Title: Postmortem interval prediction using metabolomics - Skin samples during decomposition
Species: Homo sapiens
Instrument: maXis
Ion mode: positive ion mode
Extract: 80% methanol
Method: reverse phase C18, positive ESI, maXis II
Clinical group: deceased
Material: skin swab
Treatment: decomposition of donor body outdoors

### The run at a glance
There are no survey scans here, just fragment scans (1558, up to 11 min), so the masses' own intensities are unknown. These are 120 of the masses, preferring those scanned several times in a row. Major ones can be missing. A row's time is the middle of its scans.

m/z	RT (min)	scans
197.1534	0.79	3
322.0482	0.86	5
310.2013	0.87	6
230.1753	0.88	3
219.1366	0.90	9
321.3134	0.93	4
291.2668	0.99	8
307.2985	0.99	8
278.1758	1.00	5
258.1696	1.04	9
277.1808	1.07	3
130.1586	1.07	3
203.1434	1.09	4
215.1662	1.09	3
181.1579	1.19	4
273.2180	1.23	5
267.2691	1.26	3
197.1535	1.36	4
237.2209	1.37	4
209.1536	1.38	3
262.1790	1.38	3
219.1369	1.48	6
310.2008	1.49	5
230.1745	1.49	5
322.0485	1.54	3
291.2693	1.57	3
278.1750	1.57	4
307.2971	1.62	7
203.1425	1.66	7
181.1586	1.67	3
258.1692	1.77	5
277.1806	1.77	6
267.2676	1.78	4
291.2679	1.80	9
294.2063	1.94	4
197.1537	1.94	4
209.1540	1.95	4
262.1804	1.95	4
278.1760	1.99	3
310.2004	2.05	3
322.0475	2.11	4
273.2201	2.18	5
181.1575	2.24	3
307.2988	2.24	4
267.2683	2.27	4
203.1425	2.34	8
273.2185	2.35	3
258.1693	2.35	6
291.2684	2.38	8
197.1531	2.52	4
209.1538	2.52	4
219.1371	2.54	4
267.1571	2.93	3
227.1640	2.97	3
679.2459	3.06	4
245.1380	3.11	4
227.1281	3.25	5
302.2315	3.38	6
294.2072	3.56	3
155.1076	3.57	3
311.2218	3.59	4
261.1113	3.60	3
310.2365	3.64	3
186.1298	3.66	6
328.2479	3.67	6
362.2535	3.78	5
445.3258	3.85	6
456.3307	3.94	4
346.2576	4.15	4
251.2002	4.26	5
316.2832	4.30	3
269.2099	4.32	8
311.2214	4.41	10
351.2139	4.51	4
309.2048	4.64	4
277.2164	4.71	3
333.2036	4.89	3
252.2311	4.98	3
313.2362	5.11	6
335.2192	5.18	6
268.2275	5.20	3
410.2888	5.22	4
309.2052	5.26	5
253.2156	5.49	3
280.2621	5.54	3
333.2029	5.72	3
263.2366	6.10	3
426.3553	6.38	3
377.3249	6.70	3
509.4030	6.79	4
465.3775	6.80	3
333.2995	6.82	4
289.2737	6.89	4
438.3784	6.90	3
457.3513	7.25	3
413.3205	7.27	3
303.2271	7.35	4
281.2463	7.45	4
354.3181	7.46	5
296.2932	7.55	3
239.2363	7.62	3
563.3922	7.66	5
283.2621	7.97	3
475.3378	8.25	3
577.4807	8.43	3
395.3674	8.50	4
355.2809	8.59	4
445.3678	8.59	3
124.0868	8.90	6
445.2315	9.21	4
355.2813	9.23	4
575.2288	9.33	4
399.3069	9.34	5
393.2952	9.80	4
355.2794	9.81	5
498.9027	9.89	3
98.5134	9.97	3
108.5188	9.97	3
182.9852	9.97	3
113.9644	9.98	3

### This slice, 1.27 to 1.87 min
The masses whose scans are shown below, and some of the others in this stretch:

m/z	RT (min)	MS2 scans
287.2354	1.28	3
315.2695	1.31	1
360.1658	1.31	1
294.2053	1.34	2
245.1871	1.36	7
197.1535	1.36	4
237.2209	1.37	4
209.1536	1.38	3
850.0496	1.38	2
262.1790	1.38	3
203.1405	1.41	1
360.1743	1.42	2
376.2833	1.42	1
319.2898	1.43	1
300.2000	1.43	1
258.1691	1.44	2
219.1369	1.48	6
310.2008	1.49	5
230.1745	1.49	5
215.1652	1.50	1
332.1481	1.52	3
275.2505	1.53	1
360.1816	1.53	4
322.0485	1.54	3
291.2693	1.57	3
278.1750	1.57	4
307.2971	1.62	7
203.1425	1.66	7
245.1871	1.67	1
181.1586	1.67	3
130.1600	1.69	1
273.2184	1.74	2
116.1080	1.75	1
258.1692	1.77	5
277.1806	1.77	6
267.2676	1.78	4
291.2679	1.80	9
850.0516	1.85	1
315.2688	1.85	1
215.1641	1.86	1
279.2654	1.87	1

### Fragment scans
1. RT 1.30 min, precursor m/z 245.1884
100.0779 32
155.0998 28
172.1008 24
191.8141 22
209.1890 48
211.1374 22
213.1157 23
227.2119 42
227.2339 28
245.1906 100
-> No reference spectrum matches. Formula: undetermined.

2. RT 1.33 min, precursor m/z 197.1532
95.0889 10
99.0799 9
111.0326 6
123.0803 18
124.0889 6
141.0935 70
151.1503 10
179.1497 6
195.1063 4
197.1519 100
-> Best ion formula, uncertain: C12H21O2+. This spectrum alone may not be enough to confirm it.

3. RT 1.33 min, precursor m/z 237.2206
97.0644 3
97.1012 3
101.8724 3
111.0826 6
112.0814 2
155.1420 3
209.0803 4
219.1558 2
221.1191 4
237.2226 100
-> Best ion formula, uncertain: C16H29O+. This ion alone may not settle the call.

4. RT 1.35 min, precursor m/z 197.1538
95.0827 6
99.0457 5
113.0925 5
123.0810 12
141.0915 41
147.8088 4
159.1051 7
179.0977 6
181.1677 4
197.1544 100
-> Best ion formula, uncertain: C12H21O2+. Estimated probability 0.67.

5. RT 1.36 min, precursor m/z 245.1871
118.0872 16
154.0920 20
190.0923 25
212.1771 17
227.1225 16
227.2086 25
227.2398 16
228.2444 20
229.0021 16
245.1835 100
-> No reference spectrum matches. Formula: undetermined. Low-mass fragments fit 118.0872 C5H12NO2+.

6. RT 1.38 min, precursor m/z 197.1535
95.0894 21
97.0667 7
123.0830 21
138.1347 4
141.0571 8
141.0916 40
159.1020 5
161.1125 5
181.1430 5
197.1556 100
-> Best ion formula, uncertain: C12H21O2+. This spectrum alone may not be enough to confirm it.

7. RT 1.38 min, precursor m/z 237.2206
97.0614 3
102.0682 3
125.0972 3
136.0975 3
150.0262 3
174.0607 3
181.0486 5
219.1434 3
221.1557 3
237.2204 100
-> Best ion formula, uncertain: C16H29O+. This ion alone may not settle the call.

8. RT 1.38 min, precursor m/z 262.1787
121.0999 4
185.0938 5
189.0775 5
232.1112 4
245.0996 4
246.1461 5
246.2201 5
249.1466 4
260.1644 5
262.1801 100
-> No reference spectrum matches. Formula: undetermined.

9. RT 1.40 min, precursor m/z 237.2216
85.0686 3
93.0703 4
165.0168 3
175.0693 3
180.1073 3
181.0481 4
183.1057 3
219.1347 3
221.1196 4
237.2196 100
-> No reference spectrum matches. Formula: undetermined. Low-mass fragments fit 93.0703 C7H9+.

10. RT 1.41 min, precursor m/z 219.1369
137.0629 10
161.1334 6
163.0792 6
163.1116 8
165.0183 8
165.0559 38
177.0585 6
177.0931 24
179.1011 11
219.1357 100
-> Best ion formula, uncertain: C14H19O2+. This spectrum alone may not be enough to confirm it.

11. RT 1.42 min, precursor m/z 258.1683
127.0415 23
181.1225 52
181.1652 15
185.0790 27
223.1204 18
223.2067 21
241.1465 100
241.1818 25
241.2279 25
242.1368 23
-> Best ion formula, uncertain: C13H24NO4+. This spectrum alone may not be enough to confirm it.

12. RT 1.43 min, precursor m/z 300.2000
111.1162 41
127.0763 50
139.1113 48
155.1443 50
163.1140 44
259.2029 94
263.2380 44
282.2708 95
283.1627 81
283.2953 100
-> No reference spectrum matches. Formula: undetermined. Low-mass fragments fit 111.1162 C8H15+.

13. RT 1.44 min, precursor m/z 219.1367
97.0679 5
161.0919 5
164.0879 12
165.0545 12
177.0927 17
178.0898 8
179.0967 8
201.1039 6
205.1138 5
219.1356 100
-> Best ion formula, uncertain: C14H19O2+. This spectrum alone may not be enough to confirm it.

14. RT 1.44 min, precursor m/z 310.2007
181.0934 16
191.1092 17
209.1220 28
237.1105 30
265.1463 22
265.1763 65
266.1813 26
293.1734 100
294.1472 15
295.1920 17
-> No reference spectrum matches. Formula: undetermined. Neutral losses: NH3 to 293.1734.

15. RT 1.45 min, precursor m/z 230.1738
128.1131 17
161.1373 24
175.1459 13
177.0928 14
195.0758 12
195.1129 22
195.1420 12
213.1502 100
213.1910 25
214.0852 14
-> Best ion formula, uncertain: C12H24NO3+.

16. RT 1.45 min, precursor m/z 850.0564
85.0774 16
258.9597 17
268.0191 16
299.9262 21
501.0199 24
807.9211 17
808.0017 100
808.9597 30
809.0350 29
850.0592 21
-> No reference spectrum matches. Formula: undetermined. Low-mass fragments fit 85.0774 C4H9N2+.

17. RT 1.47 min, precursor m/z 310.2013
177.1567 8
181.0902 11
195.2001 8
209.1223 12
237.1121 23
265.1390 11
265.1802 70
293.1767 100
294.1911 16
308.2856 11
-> Best ion formula, uncertain: C17H28NO4+. Estimated probability 0.57.

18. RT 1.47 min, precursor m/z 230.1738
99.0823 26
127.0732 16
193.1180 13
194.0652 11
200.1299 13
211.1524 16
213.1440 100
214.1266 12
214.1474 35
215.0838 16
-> Best ion formula, uncertain: C12H24NO3+. A better scan would help confirm this. Some main peaks are unassigned, so the spectrum may be mixed.

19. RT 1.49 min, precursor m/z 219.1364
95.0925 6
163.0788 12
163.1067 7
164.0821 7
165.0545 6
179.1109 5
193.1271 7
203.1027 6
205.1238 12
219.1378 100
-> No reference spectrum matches. Formula: undetermined.

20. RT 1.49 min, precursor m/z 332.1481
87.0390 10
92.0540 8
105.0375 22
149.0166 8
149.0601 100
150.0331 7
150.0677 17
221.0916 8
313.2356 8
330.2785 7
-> Best ion formula, uncertain: C18H22NO5+. Estimated probability 0.57.
Structure candidates for C18H18O5 [M+NH4]+, most likely first:
Diethylene glycol dibenzoate, O=C(OCCOCCOC(=O)c1ccccc1)c1ccccc1, p=0.21
not listed, p=0.79

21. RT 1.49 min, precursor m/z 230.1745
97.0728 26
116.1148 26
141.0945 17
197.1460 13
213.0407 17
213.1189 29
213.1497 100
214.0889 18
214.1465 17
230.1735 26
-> Best ion formula, uncertain: C12H24NO3+.

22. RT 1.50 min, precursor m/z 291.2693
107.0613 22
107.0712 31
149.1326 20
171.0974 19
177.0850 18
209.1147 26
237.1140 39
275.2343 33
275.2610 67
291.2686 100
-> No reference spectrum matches. Formula: undetermined.

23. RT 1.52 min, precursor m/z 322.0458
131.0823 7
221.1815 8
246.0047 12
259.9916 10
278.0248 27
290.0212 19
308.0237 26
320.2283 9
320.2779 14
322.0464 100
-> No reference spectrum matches. Formula: undetermined. Neutral losses: CH4O to 290.0212.

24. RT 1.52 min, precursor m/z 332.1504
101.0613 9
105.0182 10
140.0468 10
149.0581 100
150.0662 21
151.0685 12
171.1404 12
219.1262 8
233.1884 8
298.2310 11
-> The ion is C18H22NO5+. A better scan would help confirm this. Estimated probability 0.96.

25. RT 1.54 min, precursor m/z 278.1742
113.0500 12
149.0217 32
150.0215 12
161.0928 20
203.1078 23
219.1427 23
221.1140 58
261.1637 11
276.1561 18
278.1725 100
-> Best ion formula, uncertain: C16H24NO3+.

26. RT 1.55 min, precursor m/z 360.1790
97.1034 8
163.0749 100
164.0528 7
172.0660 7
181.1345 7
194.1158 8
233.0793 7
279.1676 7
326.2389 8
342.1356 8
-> The ion is C20H26NO5+. A better scan would help confirm this. Estimated probability 0.95.

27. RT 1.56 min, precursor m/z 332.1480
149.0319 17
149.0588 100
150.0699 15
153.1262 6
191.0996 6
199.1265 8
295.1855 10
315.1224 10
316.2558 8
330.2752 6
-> Best ion formula, uncertain: C18H22NO5+. Estimated probability 0.57.

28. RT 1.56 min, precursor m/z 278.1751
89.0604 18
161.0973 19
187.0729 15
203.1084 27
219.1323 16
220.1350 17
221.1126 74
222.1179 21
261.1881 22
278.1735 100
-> Fragment formulas: 203.1084 C13H15O2+, 161.0973 C11H13O+. Best ion formula, uncertain: C16H24NO3+.

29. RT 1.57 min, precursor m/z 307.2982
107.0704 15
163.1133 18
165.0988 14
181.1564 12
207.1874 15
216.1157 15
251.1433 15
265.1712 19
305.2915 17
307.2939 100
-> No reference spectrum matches. Formula: undetermined.

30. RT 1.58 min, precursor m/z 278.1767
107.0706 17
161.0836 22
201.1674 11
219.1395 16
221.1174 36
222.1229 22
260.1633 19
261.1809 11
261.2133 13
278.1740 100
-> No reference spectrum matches. Formula candidates: C16H24NO3+, score 0.58. The first would be C16H23NO3 as [M+H]+.

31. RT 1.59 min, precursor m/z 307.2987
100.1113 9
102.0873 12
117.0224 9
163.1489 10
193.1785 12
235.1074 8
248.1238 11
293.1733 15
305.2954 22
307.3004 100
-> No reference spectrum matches. Formula: undetermined. Low-mass fragments fit 163.1489 C12H19+, 100.1113 C6H14N+.

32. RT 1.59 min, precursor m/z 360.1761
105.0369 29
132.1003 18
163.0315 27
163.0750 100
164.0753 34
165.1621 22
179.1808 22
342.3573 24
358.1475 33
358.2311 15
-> The ion is C20H26NO5+. A better scan would help confirm this. Some main peaks are unassigned, so the spectrum may be mixed.

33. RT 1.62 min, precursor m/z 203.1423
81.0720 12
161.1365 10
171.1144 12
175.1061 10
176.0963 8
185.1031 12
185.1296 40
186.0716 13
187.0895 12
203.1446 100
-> Best ion formula, uncertain: C14H19O+. This spectrum alone may not be enough to confirm it.

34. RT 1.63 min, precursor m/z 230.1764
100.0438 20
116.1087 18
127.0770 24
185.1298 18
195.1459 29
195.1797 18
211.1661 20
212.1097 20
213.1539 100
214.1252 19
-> Best ion formula, uncertain: C12H24NO3+. A better scan would help confirm this.

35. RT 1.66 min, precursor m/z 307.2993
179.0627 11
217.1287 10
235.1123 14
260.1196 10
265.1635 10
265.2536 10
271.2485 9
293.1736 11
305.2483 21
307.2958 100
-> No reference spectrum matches. Formula: undetermined. Neutral losses: C3H6 to 265.2536.

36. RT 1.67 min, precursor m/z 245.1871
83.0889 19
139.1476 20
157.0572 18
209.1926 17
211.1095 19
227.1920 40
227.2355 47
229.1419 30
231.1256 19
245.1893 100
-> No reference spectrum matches. Formula: undetermined. Low-mass fragments fit 139.1476 C10H19+.

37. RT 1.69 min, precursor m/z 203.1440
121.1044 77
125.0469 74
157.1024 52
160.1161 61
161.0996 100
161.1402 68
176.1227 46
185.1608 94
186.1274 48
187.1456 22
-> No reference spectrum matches. Formula: undetermined. Neutral losses: C2H6O to 157.1024.

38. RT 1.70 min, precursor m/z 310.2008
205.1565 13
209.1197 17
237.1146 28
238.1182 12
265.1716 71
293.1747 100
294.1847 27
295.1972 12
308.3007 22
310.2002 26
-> Peaks explained: 293.1747 C17H25O4+, 237.1146 C13H17O4+, 205.1565 C14H21O+. Best ion formula, uncertain: C17H28NO4+. Estimated probability 0.52.

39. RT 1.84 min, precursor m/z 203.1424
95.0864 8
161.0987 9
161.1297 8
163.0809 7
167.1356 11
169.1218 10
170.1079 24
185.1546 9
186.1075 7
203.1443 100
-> Best ion formula, uncertain: C14H19O+. This spectrum alone may not be enough to confirm it.

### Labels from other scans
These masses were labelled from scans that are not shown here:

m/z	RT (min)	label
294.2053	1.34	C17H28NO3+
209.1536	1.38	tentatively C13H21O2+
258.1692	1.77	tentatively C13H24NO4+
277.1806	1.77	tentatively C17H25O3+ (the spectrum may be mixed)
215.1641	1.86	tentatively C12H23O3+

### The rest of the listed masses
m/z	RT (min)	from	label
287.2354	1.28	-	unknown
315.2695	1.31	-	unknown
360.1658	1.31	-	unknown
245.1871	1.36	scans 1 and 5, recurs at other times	unknown (perhaps background, or a peak's tail)
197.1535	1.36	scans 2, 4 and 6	tentatively C12H21O2+
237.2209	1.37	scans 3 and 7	tentatively C16H29O+
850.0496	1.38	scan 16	unknown
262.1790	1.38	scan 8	unknown
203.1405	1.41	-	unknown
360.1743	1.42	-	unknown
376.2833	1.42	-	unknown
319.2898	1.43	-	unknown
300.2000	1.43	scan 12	unknown
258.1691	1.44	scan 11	tentatively C13H24NO4+
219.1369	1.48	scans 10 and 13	tentatively C14H19O2+
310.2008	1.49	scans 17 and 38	tentatively C17H28NO4+
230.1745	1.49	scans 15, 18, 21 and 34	tentatively C12H24NO3+
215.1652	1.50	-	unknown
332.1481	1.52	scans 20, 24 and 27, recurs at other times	tentatively C18H22NO5+ (perhaps background, or a peak's tail)
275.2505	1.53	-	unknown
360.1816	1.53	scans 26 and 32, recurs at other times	probably C20H26NO5+ (perhaps background, or a peak's tail)
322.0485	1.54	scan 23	unknown
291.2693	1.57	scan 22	unknown
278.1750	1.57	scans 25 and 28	tentatively C16H24NO3+
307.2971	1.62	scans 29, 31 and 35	unknown
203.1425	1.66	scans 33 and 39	tentatively C14H19O+
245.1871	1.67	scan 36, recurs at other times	unknown (perhaps background, or a peak's tail)
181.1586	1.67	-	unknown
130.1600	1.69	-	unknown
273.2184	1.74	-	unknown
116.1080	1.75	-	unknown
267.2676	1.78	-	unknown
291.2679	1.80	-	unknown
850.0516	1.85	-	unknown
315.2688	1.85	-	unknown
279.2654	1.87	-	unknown